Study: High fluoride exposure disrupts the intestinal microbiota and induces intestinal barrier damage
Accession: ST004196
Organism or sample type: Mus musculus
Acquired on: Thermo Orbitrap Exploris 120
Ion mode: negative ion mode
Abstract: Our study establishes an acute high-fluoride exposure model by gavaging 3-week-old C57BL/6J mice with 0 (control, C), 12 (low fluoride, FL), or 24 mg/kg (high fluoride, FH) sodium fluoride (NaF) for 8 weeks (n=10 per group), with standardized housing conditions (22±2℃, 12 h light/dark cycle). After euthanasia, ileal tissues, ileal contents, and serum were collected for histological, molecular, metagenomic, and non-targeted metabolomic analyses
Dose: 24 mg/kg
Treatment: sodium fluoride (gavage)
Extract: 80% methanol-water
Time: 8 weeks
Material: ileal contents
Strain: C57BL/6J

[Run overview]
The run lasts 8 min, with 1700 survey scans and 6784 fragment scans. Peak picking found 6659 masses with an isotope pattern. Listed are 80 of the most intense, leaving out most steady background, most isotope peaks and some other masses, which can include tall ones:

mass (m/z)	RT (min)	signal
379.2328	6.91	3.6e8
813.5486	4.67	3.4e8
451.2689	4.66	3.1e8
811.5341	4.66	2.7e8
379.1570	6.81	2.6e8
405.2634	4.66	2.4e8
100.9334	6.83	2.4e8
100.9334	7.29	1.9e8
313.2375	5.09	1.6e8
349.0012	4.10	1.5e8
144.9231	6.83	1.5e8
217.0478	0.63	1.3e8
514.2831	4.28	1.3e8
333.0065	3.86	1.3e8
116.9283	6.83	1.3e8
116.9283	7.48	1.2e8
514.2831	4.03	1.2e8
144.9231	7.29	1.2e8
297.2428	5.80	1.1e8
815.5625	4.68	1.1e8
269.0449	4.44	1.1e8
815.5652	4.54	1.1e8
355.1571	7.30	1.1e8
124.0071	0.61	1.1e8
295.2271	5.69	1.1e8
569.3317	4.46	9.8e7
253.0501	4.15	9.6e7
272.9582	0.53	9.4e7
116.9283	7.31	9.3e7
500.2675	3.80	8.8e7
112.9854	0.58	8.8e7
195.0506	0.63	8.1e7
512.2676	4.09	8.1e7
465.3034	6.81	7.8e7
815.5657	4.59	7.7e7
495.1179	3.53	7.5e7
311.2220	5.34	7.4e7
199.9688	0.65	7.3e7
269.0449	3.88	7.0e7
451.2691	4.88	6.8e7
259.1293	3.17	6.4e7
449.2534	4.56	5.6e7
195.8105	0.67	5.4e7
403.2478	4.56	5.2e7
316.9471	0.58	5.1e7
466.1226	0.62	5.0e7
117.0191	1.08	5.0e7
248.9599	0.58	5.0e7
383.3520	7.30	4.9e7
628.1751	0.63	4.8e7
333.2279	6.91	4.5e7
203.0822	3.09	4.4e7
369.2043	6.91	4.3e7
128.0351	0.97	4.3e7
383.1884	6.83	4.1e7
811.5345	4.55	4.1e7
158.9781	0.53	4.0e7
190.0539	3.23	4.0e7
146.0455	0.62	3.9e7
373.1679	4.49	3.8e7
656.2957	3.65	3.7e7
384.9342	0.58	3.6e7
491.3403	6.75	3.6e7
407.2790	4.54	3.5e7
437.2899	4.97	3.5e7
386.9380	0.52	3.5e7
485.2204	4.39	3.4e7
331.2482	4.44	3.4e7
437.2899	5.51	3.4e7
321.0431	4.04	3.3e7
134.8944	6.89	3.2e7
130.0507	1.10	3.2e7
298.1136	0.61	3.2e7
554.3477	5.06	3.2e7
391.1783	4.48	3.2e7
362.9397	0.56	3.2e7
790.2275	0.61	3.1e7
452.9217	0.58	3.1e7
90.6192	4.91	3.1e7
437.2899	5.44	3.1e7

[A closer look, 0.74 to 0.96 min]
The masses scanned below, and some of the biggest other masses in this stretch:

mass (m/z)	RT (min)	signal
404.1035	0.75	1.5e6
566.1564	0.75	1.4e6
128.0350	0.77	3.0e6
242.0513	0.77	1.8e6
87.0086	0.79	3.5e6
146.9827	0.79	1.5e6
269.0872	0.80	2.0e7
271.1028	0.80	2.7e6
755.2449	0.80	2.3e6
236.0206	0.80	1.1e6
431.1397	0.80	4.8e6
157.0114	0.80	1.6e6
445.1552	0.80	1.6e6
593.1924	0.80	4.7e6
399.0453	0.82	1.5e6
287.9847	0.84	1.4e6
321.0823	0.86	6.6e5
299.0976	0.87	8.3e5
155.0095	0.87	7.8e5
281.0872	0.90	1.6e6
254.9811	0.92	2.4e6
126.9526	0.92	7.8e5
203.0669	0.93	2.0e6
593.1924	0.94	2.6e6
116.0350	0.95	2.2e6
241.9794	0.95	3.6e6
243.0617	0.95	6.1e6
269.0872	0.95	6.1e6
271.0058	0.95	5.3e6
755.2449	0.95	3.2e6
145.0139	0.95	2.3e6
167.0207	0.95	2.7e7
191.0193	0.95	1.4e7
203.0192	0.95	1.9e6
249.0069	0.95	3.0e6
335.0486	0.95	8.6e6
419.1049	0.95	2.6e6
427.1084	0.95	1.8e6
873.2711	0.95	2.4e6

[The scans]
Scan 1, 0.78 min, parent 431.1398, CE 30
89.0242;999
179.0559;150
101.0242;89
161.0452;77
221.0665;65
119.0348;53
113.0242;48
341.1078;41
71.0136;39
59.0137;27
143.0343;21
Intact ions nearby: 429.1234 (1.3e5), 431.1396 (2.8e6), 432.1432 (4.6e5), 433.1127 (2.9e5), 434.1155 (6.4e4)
Ion formula probably C15H27O14-.
Annotated peaks:
  341.1078 C12H21O11- loss of C3H6O3
  221.0665 C8H13O7-
  179.0559 C6H11O6-
  161.0452 C6H9O5-
  119.0348 C4H7O4-
  113.0242 C5H5O3-
  101.0242 C4H5O3-
  89.0242 C3H5O3-

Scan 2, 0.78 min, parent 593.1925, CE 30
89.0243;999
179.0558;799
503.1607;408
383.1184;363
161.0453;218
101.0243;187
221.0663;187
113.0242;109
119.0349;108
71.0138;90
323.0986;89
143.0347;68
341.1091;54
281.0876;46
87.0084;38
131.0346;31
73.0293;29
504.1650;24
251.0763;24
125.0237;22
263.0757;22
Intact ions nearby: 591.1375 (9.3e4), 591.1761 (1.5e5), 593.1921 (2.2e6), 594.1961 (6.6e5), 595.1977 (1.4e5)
Composition C21H37O19-; not identified further.
Annotated peaks:
  503.1607 C18H31O16- loss of C3H6O3
  383.1184 C14H23O12-
  341.1091 C12H21O11-
  323.0986 C12H19O10-
  281.0876 C10H17O9-
  221.0663 C8H13O7-
  179.0558 C6H11O6-
  161.0453 C6H9O5-
  143.0347 C6H7O4-
  119.0349 C4H7O4-
  113.0242 C5H5O3-
  101.0243 C4H5O3-
  89.0243 C3H5O3-
  71.0138 C3H3O2-

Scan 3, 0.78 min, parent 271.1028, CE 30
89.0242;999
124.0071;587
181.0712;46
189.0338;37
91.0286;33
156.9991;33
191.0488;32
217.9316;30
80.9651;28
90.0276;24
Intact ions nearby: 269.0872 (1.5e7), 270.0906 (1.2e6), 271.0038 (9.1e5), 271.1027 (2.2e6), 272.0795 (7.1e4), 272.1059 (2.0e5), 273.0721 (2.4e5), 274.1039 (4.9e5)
Likely formula C9H20O9 ([M-H]-, ion C9H19O9-).
Annotated peaks:
  181.0712 C6H13O6- loss of C3H6O3
  89.0242 C3H5O3- loss of C6H14O6

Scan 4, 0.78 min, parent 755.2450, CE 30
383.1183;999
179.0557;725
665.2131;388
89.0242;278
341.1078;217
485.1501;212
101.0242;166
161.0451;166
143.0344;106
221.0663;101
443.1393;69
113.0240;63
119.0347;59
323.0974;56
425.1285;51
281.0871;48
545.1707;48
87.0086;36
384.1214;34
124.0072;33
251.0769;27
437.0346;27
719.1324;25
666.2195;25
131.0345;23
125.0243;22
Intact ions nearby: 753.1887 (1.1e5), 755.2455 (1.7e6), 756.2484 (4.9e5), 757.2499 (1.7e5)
Likely formula C26H46O22 ([M+HCOO]-, ion C27H47O24-).
Annotated peaks:
  665.2131 C24H41O21- loss of C3H6O3
  545.1707 C20H33O17-
  485.1501 C18H29O15-
  443.1393 C16H27O14-
  425.1285 C16H25O13-
  383.1183 C14H23O12-
  341.1078 C12H21O11-
  323.0974 C12H19O10-
  281.0871 C10H17O9-
  221.0663 C8H13O7-
  179.0557 C6H11O6-
  161.0451 C6H9O5-
  143.0344 C6H7O4-
  119.0347 C4H7O4-
  113.0240 C5H5O3-
  101.0242 C4H5O3-
  89.0242 C3H5O3-

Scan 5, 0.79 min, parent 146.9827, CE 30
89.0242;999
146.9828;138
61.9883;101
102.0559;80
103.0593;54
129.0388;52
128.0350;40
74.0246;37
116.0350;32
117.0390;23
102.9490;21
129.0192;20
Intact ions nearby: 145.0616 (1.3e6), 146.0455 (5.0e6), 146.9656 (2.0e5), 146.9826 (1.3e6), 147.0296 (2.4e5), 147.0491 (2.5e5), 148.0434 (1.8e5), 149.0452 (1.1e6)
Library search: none. No formula scored well.

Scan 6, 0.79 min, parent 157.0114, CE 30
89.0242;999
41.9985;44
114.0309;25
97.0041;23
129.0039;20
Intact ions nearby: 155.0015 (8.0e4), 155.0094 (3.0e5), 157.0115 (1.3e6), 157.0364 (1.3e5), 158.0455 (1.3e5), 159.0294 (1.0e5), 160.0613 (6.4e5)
Tentatively Lactic acid, CC(O)C(=O)O (C3H6O3, [M-H+HCOONa]-). Another ion of the same compound would help confirm this.
Annotated peaks:
  89.0242 C3H5O3- loss of CHNaO2

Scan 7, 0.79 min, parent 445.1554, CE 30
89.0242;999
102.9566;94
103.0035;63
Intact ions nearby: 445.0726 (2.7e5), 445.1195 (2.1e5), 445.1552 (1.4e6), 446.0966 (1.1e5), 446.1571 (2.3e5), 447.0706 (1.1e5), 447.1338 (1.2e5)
Ion formula probably C16H29O14-.
Annotated peaks:
  103.0035 C3H3O4-
  89.0242 C3H5O3-

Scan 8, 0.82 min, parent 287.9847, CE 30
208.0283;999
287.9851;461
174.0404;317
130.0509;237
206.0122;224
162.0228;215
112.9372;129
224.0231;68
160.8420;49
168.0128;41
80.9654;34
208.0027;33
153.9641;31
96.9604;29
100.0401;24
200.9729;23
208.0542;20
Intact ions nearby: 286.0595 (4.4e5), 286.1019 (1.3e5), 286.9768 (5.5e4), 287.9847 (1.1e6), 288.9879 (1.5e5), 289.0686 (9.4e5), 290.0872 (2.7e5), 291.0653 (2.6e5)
Ion formula probably C6H10NO8S2-.
Annotated peaks:
  287.9851 C6H10NO8S2- precursor
  224.0231 C6H10NO6S- loss of O2S
  208.0283 C6H10NO5S- loss of SO3
  206.0122 C6H8NO5S- loss of H2O3S
  174.0404 C6H8NO5- loss of H2O3S2
  162.0228 C5H8NO3S- loss of CH2O5S
  130.0509 C5H8NO3- loss of CH2O5S2
  112.9372 HO3S2- loss of C6H9NO5

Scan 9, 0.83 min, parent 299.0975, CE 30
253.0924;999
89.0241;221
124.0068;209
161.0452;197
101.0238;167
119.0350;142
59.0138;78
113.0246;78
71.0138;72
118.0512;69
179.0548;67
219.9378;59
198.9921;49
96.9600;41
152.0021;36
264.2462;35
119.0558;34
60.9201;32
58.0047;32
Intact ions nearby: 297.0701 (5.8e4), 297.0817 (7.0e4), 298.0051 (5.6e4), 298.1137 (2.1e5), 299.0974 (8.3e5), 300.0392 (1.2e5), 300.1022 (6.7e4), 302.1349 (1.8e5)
Composition C10H19O10-; not identified further.
Annotated peaks:
  253.0924 C9H17O8- loss of CH2O2
  179.0548 C6H11O6- loss of C4H8O4
  161.0452 C6H9O5- loss of C4H10O5
  119.0350 C4H7O4- loss of C6H12O6
  113.0246 C5H5O3-
  101.0238 C4H5O3- loss of C6H14O7
  89.0241 C3H5O3-
  71.0138 C3H3O2-
  59.0138 C2H3O2-

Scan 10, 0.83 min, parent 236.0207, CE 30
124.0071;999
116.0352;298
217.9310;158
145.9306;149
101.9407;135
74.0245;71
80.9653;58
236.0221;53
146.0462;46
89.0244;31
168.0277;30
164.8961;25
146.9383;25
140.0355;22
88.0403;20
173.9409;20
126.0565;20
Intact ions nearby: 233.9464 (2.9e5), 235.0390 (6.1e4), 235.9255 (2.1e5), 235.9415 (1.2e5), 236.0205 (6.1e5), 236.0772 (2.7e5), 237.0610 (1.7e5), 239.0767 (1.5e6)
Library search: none. No formula scored well.

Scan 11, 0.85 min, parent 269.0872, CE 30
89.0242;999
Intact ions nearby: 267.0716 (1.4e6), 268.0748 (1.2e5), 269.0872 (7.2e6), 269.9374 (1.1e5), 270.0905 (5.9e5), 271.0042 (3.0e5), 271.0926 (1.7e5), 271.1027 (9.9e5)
Composition C9H17O9-; not identified further.
Annotated peaks:
  89.0242 C3H5O3- loss of C6H12O6

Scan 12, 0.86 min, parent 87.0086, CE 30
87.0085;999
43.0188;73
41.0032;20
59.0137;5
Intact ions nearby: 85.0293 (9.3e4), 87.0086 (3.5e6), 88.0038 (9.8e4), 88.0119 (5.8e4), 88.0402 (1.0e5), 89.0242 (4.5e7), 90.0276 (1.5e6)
Composition C3H3O3-; not identified further.
Annotated peaks:
  87.0085 C3H3O3- precursor
  59.0137 C2H3O2- loss of CO
  43.0188 C2H3O- loss of CO2
  41.0032 C2HO- loss of CH2O2

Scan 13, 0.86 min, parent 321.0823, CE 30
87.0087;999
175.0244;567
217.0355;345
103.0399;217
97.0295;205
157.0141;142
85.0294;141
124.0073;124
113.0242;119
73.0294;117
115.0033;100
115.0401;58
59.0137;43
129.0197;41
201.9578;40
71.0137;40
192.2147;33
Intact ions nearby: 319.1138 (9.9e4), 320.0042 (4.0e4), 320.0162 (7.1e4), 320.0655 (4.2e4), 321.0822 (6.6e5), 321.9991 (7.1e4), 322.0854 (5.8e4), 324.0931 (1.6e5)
Composition C12H17O10-; not identified further.
Annotated peaks:
  217.0355 C8H9O7- loss of C4H8O3
  175.0244 C6H7O6- loss of C6H10O4
  157.0141 C6H5O5- loss of C6H12O5
  129.0197 C5H5O4- loss of C7H12O6
  115.0401 C5H7O3-
  115.0033 C4H3O4-
  113.0242 C5H5O3-
  103.0399 C4H7O3-
  97.0295 C5H5O2-
  87.0087 C3H3O3-
  85.0294 C4H5O2-
  73.0294 C3H5O2-
  59.0137 C2H3O2-

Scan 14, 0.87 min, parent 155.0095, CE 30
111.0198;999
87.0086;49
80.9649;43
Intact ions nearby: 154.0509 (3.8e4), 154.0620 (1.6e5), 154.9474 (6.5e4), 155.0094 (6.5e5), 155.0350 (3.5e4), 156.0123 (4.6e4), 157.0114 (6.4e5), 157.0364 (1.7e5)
Likely formula C5H4N2O4 ([M-H]-, ion C5H3N2O4-).
Possible structures for C5H4N2O4 [M-H]- (probability):
  0.36 Orotic acid, O=C(O)c1cc(O)nc(O)n1
  0.05 2,4-dihydroxypyrimidine-5-carboxylic acid, O=C(O)c1c[nH]c(=O)[nH]c1=O
  0.59 none of these
Annotated peaks:
  111.0198 C4H3N2O2- loss of CO2
  87.0086 C3H3O3- loss of C2N2O

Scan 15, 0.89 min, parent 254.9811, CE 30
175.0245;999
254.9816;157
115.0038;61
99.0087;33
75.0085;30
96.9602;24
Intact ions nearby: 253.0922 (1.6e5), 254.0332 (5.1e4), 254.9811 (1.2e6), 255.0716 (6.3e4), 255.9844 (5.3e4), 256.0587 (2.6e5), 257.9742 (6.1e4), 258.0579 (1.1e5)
Likely formula C6H8O9S ([M-H]-, ion C6H7O9S-).
Possible structures for C6H8O9S [M-H]- (probability):
  0.26 ascorbic acid 2-sulfate, O=C1OC(C(O)CO)C(O)=C1OS(=O)(=O)O
  0.08 Ascorbic acid 3-sulfate, O=C1OC(C(O)CO)C(OS(=O)(=O)O)=C1O
  0.66 none of these
Annotated peaks:
  254.9816 C6H7O9S- precursor
  175.0245 C6H7O6- loss of SO3
  115.0038 C4H3O4- loss of C2H4O5S

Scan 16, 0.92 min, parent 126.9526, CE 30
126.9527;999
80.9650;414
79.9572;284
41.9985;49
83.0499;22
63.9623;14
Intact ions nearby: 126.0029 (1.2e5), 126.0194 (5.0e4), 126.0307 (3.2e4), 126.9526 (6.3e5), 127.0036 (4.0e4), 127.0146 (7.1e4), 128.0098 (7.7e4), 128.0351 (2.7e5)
Likely formula CH4O3S2 ([M-H]-, ion CH3O3S2-).
Possible structures for CH4O3S2 [M-H]- (probability):
  0.38 sulfanylmethanesulfonic acid, O=S(=O)(O)CS
  0.37 sulfosulfanylmethane, CSS(=O)(=O)O
  0.25 none of these
Annotated peaks:
  126.9527 CH3O3S2- precursor
  80.9650 HO3S- loss of CH2S

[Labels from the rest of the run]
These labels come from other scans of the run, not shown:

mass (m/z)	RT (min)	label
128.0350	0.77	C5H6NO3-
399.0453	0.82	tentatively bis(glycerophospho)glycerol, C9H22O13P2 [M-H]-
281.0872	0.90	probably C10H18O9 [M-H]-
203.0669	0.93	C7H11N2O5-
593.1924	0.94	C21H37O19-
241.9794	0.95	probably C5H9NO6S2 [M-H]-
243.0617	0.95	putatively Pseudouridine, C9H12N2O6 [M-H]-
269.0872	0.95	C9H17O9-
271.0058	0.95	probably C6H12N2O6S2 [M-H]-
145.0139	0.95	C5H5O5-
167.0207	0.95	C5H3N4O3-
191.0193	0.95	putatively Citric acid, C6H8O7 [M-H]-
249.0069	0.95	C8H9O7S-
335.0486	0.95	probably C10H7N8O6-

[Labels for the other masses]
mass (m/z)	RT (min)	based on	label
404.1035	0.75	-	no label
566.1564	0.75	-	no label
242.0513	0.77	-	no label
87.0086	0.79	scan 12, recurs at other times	C3H3O3- (perhaps background, or a peak's tail)
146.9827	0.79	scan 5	no label
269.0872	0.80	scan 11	C9H17O9-
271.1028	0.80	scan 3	probably C9H20O9 [M-H]-
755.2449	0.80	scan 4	probably C26H46O22 [M+HCOO]-
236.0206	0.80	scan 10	no label
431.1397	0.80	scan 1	tentatively C15H27O14-
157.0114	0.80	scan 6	tentatively Lactic acid, C3H6O3 [M-H+HCOONa]-
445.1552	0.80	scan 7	tentatively C16H29O14-
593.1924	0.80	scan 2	C21H37O19-
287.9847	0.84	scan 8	tentatively C6H10NO8S2-
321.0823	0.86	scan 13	C12H17O10-
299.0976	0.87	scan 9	C10H19O10-
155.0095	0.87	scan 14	probably C5H4N2O4 [M-H]-
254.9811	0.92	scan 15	probably C6H8O9S [M-H]-
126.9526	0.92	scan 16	probably CH4O3S2 [M-H]-
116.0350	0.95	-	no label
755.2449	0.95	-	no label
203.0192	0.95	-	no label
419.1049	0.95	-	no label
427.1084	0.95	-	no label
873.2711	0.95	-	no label